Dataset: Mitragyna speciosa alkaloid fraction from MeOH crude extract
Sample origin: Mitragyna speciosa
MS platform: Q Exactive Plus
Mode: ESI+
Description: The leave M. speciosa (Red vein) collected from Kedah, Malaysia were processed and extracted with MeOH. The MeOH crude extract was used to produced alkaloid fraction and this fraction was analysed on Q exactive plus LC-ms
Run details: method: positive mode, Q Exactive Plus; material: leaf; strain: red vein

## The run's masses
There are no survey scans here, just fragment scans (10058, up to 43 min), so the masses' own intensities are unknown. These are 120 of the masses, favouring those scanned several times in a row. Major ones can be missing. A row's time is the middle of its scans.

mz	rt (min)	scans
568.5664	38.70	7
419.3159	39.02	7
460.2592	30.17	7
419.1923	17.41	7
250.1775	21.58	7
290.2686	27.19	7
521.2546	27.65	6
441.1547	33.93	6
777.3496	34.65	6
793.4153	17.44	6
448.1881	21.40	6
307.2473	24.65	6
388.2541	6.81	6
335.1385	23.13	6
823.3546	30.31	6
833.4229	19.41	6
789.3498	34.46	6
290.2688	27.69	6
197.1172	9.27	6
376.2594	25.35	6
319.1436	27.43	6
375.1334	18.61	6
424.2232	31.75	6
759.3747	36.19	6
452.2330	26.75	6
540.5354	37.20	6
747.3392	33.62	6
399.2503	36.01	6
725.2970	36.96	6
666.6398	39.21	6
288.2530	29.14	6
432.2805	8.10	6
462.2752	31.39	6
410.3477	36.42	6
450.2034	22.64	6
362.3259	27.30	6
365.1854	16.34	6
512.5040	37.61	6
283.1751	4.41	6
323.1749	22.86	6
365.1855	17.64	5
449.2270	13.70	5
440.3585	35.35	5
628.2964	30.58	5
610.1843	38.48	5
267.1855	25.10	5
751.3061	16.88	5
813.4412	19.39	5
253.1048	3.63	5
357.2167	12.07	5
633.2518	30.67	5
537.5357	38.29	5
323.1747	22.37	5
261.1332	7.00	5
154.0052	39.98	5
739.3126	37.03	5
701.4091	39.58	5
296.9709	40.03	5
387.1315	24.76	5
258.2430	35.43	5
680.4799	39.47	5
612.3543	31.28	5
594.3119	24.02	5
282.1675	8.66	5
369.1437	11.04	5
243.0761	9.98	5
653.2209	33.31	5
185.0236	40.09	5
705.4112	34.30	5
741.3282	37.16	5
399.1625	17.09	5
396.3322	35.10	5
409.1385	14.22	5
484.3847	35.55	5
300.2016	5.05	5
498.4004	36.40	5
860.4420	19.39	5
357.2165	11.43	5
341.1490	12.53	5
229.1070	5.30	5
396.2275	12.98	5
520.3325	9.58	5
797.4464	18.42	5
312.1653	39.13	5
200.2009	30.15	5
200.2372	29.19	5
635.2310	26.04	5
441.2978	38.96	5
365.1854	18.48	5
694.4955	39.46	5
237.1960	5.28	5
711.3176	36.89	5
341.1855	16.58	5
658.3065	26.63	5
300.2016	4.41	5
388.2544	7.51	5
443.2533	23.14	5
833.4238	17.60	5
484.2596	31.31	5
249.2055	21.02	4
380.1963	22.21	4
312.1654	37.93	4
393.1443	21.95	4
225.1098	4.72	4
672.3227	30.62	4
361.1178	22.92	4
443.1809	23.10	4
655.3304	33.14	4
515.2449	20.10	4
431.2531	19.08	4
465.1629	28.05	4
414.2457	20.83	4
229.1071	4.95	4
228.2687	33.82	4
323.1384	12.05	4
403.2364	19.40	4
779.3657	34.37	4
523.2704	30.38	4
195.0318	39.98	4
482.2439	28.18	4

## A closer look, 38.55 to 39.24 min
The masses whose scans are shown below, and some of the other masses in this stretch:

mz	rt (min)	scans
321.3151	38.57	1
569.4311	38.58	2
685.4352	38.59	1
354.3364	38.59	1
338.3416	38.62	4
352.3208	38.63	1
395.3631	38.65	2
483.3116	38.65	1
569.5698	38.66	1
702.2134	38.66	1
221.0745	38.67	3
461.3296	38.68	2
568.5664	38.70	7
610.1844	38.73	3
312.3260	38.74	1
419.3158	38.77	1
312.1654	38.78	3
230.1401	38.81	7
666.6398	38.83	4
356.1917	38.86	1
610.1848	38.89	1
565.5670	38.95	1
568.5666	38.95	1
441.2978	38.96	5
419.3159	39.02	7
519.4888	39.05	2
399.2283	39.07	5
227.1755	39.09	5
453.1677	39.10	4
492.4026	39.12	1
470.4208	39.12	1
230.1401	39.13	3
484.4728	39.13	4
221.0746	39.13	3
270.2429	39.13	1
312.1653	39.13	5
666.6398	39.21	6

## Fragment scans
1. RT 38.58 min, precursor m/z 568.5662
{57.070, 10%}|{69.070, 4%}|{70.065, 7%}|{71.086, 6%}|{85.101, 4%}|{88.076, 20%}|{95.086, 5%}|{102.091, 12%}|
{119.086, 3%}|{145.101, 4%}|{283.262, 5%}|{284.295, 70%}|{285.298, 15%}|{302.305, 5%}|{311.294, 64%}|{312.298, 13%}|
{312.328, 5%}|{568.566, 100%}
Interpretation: Ion formula C36H74NO3+; adduct and structure open.

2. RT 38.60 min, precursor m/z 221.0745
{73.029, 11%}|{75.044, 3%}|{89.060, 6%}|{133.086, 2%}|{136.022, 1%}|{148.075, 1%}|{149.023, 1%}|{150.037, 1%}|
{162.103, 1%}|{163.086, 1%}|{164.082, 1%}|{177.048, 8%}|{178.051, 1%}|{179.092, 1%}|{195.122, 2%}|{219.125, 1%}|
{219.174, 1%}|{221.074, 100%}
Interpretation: Ion formula C11H13N2OS+; adduct and structure open.

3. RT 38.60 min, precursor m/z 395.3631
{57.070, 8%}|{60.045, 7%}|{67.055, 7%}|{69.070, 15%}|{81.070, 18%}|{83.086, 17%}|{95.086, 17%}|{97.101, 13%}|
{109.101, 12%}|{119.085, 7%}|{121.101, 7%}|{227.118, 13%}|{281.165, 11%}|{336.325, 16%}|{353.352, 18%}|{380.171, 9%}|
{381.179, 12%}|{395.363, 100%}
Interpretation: Losses from the precursor: C2H2O to 353.352. Tentative composition C24H47N2O2+.

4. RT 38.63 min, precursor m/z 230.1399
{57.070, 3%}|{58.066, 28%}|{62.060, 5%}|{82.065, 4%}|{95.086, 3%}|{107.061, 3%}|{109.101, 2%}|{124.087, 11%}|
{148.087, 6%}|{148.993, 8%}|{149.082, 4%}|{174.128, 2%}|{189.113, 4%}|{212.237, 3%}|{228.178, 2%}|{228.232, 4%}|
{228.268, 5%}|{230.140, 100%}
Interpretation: Tentative composition C12H16N5+.
Structure candidates for C12H15N5 [M+H]+, most likely first: Cc1cc(C)nc(Nc2nc(C)cc(C)n2)n1, p=12%; Cc1cc(Nc2cc(C)nc(C)n2)nc(C)n1, p=12%; Cc1cc(Nc2nc(C)cc(C)n2)nc(C)n1 (in silico), p=4%; not listed, p=72%

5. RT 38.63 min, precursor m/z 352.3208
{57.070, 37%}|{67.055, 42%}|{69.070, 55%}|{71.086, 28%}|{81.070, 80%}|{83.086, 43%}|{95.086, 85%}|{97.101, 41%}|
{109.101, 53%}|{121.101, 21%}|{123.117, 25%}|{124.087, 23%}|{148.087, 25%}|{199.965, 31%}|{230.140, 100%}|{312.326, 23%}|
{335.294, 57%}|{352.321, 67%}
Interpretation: Losses from the precursor: NH3 to 335.294. Tentative composition C22H42NO2+.

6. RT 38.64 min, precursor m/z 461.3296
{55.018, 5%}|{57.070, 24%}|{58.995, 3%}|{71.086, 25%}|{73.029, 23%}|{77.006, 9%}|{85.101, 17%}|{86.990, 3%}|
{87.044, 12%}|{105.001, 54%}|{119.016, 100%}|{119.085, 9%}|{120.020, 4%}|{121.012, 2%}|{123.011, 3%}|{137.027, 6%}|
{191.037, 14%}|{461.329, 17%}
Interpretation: Tentative composition C25H49O5S+.

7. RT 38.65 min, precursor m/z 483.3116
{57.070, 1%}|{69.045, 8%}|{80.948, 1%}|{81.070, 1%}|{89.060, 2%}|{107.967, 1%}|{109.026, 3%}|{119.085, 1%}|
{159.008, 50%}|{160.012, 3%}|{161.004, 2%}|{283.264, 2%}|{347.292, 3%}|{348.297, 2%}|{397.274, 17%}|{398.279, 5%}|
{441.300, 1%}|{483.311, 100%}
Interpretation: Tentative composition C25H48NaO5S+.

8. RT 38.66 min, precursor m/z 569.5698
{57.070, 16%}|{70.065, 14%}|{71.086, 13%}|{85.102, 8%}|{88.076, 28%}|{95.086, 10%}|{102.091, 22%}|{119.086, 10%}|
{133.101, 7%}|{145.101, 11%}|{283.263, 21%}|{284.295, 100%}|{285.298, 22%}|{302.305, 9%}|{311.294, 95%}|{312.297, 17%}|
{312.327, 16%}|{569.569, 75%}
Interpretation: Tentative composition C36H74NO3+. The selected precursor is its M+1 isotope peak.

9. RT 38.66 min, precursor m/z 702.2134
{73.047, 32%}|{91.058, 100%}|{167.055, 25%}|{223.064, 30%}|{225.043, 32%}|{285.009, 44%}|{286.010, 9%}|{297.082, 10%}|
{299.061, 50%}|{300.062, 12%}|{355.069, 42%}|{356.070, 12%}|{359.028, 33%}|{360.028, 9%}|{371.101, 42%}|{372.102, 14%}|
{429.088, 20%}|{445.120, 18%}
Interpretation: Likely siloxane background ion.

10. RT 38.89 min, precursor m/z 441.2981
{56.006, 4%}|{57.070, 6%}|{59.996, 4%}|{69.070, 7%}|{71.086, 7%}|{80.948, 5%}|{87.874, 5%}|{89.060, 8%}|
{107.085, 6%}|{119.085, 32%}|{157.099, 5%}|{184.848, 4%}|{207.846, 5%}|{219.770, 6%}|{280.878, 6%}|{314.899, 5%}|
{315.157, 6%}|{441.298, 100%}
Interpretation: [M+Na]+ of C26H42O4; a weak lead is Diisononyl phthalate, CC(C)CCCCCCOC(=O)c1ccccc1C(=O)OCCCCCCC(C)C or something close to it. Class: Benzene and substituted derivatives. This ion alone may not settle the call.

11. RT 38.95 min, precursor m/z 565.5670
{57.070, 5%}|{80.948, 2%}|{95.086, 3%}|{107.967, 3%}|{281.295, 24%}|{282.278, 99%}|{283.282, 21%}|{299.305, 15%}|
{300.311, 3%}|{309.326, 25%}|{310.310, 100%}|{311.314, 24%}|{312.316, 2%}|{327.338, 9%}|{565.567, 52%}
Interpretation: [M+H]+ of C36H72N2O2; probably N-[2-(hexadecanoylamino)ethyl]octadecanamide, CCCCCCCCCCCCCCCCCC(=O)NCCNC(=O)CCCCCCCCCCCCCCC or a near isomer. Class: Fatty Acyls.

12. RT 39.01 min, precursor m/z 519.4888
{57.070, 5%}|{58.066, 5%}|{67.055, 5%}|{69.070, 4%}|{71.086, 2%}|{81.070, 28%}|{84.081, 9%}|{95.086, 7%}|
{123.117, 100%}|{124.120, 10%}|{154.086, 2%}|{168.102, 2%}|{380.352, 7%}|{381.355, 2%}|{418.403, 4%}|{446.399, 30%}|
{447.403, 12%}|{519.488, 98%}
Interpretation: Ion C33H63N2O2+, likely [M+H]+ of C33H62N2O2; structure open.
Structure candidates for C33H62N2O2 [M+H]+, most likely first: CCCCCCCCCCCCCCCCCCCCC1CC(=O)N(C2CC(C)(C)NC(C)(C)C2)C1=O (in silico), p=19%; not listed, p=81%

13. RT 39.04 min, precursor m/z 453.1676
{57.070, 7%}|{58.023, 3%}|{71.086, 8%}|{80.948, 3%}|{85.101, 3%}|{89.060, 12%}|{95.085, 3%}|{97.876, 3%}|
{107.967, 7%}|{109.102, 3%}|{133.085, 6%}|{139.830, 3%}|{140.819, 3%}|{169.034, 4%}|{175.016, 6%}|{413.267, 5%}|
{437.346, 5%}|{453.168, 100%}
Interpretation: Small ions: 109.102 C8H13+, 95.085 C7H11+, 89.060 C4H9O2+, 71.086 C5H11+, 57.070 C4H9+. Possible markers: 89.060 (polyethylene glycol unit).

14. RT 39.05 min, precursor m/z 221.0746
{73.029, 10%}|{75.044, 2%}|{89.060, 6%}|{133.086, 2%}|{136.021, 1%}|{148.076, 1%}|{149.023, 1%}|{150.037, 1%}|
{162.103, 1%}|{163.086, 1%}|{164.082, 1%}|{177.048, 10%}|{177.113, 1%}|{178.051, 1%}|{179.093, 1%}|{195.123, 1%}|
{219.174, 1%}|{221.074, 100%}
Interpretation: Ion formula C11H13N2OS+; adduct and structure open.

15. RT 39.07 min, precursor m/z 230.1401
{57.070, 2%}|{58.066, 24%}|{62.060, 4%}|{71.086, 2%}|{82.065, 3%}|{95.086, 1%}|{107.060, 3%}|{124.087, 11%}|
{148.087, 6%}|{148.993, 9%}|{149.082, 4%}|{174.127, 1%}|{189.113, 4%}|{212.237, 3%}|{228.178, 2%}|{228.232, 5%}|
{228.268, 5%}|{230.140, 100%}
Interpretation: Tentative composition C12H16N5+.
Structure candidates for C12H15N5 [M+H]+, most likely first: Cc1cc(C)nc(Nc2nc(C)cc(C)n2)n1, p=12%; Cc1cc(Nc2cc(C)nc(C)n2)nc(C)n1, p=12%; Cc1cc(Nc2nc(C)cc(C)n2)nc(C)n1 (in silico), p=4%; not listed, p=72%

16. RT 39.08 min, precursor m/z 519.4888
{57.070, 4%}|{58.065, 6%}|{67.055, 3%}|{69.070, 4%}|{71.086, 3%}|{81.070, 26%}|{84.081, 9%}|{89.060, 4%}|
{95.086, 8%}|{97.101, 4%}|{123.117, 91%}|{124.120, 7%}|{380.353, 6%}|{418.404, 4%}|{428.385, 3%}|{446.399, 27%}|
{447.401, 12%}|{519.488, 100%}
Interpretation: Ion C33H63N2O2+, likely [M+H]+ of C33H62N2O2; structure open.
Structure candidates for C33H62N2O2 [M+H]+, most likely first: CCCCCCCCCCCCCCCCCCCCC1CC(=O)N(C2CC(C)(C)NC(C)(C)C2)C1=O (in silico), p=19%; not listed, p=81%

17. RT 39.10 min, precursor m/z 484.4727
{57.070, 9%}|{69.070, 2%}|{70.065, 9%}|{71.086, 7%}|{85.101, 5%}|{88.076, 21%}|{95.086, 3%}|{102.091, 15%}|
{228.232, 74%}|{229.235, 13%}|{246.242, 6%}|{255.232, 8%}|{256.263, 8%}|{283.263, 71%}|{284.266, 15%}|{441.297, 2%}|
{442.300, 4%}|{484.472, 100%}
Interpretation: Tentative composition C30H62NO3+.

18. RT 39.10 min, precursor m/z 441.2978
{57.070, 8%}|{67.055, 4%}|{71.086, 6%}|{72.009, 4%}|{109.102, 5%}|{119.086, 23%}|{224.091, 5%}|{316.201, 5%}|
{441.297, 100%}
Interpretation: [M+Na]+ of C26H42O4; a weak lead is Diisononyl phthalate, CC(C)CCCCCCOC(=O)c1ccccc1C(=O)OCCCCCCC(C)C or something close to it. Class: Benzene and substituted derivatives. This ion alone may not settle the call.

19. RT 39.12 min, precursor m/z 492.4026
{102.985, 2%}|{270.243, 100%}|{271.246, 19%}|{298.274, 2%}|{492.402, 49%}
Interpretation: [M+Na]+ of C28H55NO4; a weak lead is 2-[dodecanoyl(2-hydroxyethyl)amino]ethyl dodecanoate, CCCCCCCCCCCC(=O)OCCN(CCO)C(=O)CCCCCCCCCCC or something close to it.

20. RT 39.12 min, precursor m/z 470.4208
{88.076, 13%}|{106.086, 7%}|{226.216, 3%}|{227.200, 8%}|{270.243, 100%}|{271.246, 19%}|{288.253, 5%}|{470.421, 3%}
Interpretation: Appears at about the same time as scan 19, and the two masses fit one molecule, C28H55NO4, as [M+Na]+ there and [M+H]+ here. That would make the ion C28H56NO4+.

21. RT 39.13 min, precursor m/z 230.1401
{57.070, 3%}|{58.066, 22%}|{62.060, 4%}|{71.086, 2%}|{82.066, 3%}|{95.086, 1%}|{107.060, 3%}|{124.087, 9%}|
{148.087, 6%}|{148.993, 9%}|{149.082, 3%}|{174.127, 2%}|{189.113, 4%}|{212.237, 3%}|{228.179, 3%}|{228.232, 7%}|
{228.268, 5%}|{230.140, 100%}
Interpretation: Tentative composition C12H16N5+.
Structure candidates for C12H15N5 [M+H]+, most likely first: Cc1cc(C)nc(Nc2nc(C)cc(C)n2)n1, p=12%; Cc1cc(Nc2cc(C)nc(C)n2)nc(C)n1, p=12%; Cc1cc(Nc2nc(C)cc(C)n2)nc(C)n1 (in silico), p=4%; not listed, p=72%

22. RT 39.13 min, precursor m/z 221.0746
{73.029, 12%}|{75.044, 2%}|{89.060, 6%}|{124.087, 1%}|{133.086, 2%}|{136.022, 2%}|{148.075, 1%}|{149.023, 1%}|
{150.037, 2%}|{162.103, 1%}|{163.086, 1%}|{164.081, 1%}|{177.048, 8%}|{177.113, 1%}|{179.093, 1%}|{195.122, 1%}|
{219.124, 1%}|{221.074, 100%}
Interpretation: Ion formula C11H13N2OS+; adduct and structure open.

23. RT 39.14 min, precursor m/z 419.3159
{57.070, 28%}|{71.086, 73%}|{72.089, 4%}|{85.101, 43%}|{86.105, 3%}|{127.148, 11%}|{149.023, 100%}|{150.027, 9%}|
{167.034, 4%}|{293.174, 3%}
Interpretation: This mass peaks at the same time as that of scan 10, and the two masses fit one molecule, C26H42O4, as [M+Na]+ there and [M+H]+ here. So this ion is probably C26H43O4+.

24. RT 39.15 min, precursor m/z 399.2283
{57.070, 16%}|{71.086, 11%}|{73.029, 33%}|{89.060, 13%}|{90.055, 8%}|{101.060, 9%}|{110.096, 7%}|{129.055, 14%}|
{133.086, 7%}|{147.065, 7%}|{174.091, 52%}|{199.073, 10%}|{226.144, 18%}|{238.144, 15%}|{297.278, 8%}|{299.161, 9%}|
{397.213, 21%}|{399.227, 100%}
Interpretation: [M+H]+ of C23H30N2O4; probably Mitragynine, CCC1CN2CCc3c([nH]c4cccc(OC)c34)C2CC1C(=COC)C(=O)OC or a near isomer.
Structure candidates for C23H30N2O4 [M+H]+, most likely first: Mitragynine, CCC1CN2CCc3c([nH]c4cccc(OC)c34)C2CC1C(=COC)C(=O)OC, p=12%; not listed, p=88%

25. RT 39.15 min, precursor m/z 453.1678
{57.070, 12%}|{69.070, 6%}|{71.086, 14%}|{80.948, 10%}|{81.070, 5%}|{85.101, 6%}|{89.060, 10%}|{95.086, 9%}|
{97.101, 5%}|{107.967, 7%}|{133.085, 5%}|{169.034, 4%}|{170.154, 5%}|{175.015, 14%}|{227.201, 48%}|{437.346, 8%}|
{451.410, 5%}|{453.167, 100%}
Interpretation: Small ions: 95.086 C7H11+, 89.060 C4H9O2+, 71.086 C5H11+, 69.070 C5H9+, 57.070 C4H9+. Possible markers: 89.060 (polyethylene glycol unit).

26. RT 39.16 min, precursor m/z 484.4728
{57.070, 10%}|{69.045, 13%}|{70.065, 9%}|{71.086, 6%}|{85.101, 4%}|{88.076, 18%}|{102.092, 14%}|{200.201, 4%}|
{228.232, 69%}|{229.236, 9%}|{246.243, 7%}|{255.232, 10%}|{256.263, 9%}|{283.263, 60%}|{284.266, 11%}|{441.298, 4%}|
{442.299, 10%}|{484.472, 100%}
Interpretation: Tentative composition C30H62NO3+.

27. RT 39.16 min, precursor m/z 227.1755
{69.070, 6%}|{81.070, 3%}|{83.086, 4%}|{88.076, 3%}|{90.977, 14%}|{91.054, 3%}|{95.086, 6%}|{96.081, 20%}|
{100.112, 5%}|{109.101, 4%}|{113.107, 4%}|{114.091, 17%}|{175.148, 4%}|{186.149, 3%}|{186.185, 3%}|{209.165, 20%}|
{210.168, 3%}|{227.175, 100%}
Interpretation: Losses from the precursor: H2O to 209.165. Tentative composition C12H23N2O2+. A better scan would help confirm this.

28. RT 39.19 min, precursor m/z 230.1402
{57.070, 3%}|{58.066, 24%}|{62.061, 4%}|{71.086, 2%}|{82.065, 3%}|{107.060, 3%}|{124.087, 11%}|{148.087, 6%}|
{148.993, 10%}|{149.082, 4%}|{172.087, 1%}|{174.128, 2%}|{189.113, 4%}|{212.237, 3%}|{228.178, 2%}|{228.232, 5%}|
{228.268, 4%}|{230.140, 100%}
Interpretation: Tentative composition C12H16N5+.
Structure candidates for C12H15N5 [M+H]+, most likely first: Cc1cc(C)nc(Nc2nc(C)cc(C)n2)n1, p=12%; Cc1cc(Nc2cc(C)nc(C)n2)nc(C)n1, p=12%; Cc1cc(Nc2nc(C)cc(C)n2)nc(C)n1 (in silico), p=4%; not listed, p=72%

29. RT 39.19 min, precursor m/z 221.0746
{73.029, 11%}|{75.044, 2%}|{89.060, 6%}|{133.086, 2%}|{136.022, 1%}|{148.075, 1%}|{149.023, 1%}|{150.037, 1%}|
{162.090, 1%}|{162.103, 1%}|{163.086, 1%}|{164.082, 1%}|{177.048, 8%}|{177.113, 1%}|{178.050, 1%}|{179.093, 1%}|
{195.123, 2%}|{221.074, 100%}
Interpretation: Ion formula C11H13N2OS+; adduct and structure open.

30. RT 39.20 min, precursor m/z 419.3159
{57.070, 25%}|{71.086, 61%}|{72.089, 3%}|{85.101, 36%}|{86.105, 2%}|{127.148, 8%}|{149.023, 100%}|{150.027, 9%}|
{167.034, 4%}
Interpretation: This mass peaks at the same time as that of scan 10, and together they fit one molecule, C26H42O4, as [M+Na]+ there and [M+H]+ here. So this ion is probably C26H43O4+.

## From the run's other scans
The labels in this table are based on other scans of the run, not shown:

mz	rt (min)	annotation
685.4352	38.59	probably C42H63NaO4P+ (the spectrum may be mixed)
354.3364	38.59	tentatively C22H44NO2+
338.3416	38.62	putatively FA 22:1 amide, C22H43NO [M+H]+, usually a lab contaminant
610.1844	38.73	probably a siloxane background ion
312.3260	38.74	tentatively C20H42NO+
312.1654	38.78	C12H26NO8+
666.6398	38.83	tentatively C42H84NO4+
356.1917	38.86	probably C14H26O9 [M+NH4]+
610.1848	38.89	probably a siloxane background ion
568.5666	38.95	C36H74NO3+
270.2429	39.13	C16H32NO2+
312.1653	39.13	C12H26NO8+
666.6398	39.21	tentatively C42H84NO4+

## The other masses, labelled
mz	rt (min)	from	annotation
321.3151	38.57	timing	probably [M+H-NH3]+ of the molecule that gives 338.3416 (putatively FA 22:1 amide), usually a lab contaminant
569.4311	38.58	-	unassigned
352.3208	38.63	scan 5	tentatively C22H42NO2+
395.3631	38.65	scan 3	tentatively C24H47N2O2+
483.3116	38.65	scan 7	tentatively C25H48NaO5S+
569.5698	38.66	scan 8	perhaps an isotope peak of C36H74NO3+
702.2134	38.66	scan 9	probably a siloxane background ion
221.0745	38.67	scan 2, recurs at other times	probably C11H13N2OS+ (perhaps background, or a peak's tail)
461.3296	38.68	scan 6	tentatively C25H49O5S+
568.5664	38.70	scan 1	C36H74NO3+
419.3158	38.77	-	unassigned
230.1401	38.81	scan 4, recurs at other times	tentatively C12H16N5+ (perhaps background, or a peak's tail)
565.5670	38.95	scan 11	likely N-[2-(hexadecanoylamino)ethyl]octadecanamide or an isomer, C36H72N2O2 [M+H]+, usually a lab contaminant
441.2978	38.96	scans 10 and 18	tentatively Diisononyl phthalate or an isomer, C26H42O4 [M+Na]+, usually a lab contaminant
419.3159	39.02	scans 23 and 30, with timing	probably [M+H]+ of the molecule that gives 441.2978 (tentatively Diisononyl phthalate or an isomer), usually a lab contaminant
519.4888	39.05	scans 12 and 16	probably C33H62N2O2 [M+H]+
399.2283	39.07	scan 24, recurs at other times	likely Mitragynine or an isomer, C23H30N2O4 [M+H]+ (perhaps background, or a peak's tail)
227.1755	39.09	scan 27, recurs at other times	tentatively C12H23N2O2+ (perhaps background, or a peak's tail)
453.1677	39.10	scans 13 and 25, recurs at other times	unassigned (perhaps background, or a peak's tail)
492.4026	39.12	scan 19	tentatively 2-[dodecanoyl(2-hydroxyethyl)amino]ethyl dodecanoate or an isomer, C28H55NO4 [M+Na]+, usually a lab contaminant
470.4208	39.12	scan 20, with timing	probably [M+H]+ of the molecule that gives 492.4026 (C28H55NO4), usually a lab contaminant
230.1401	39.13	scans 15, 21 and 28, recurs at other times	tentatively C12H16N5+ (perhaps background, or a peak's tail)
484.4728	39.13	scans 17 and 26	tentatively C30H62NO3+
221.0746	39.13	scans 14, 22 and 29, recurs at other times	probably C11H13N2OS+ (perhaps background, or a peak's tail)

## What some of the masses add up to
- At 38.62 min, 2 masses probably come from one molecule, putatively FA 22:1 amide (C22H43NO), usually a lab contaminant: 338.3416 [M+H]+ and 321.3151 [M+H-NH3]+.
- At 38.96 min, 2 masses probably come from one molecule, tentatively Diisononyl phthalate or an isomer (C26H42O4), usually a lab contaminant: 441.2978 [M+Na]+ and 419.3159 [M+H]+.
- At 39.12 min, 2 masses probably come from one molecule, tentatively 2-[dodecanoyl(2-hydroxyethyl)amino]ethyl dodecanoate or an isomer (C28H55NO4), usually a lab contaminant: 492.4026 [M+Na]+ and 470.4208 [M+H]+.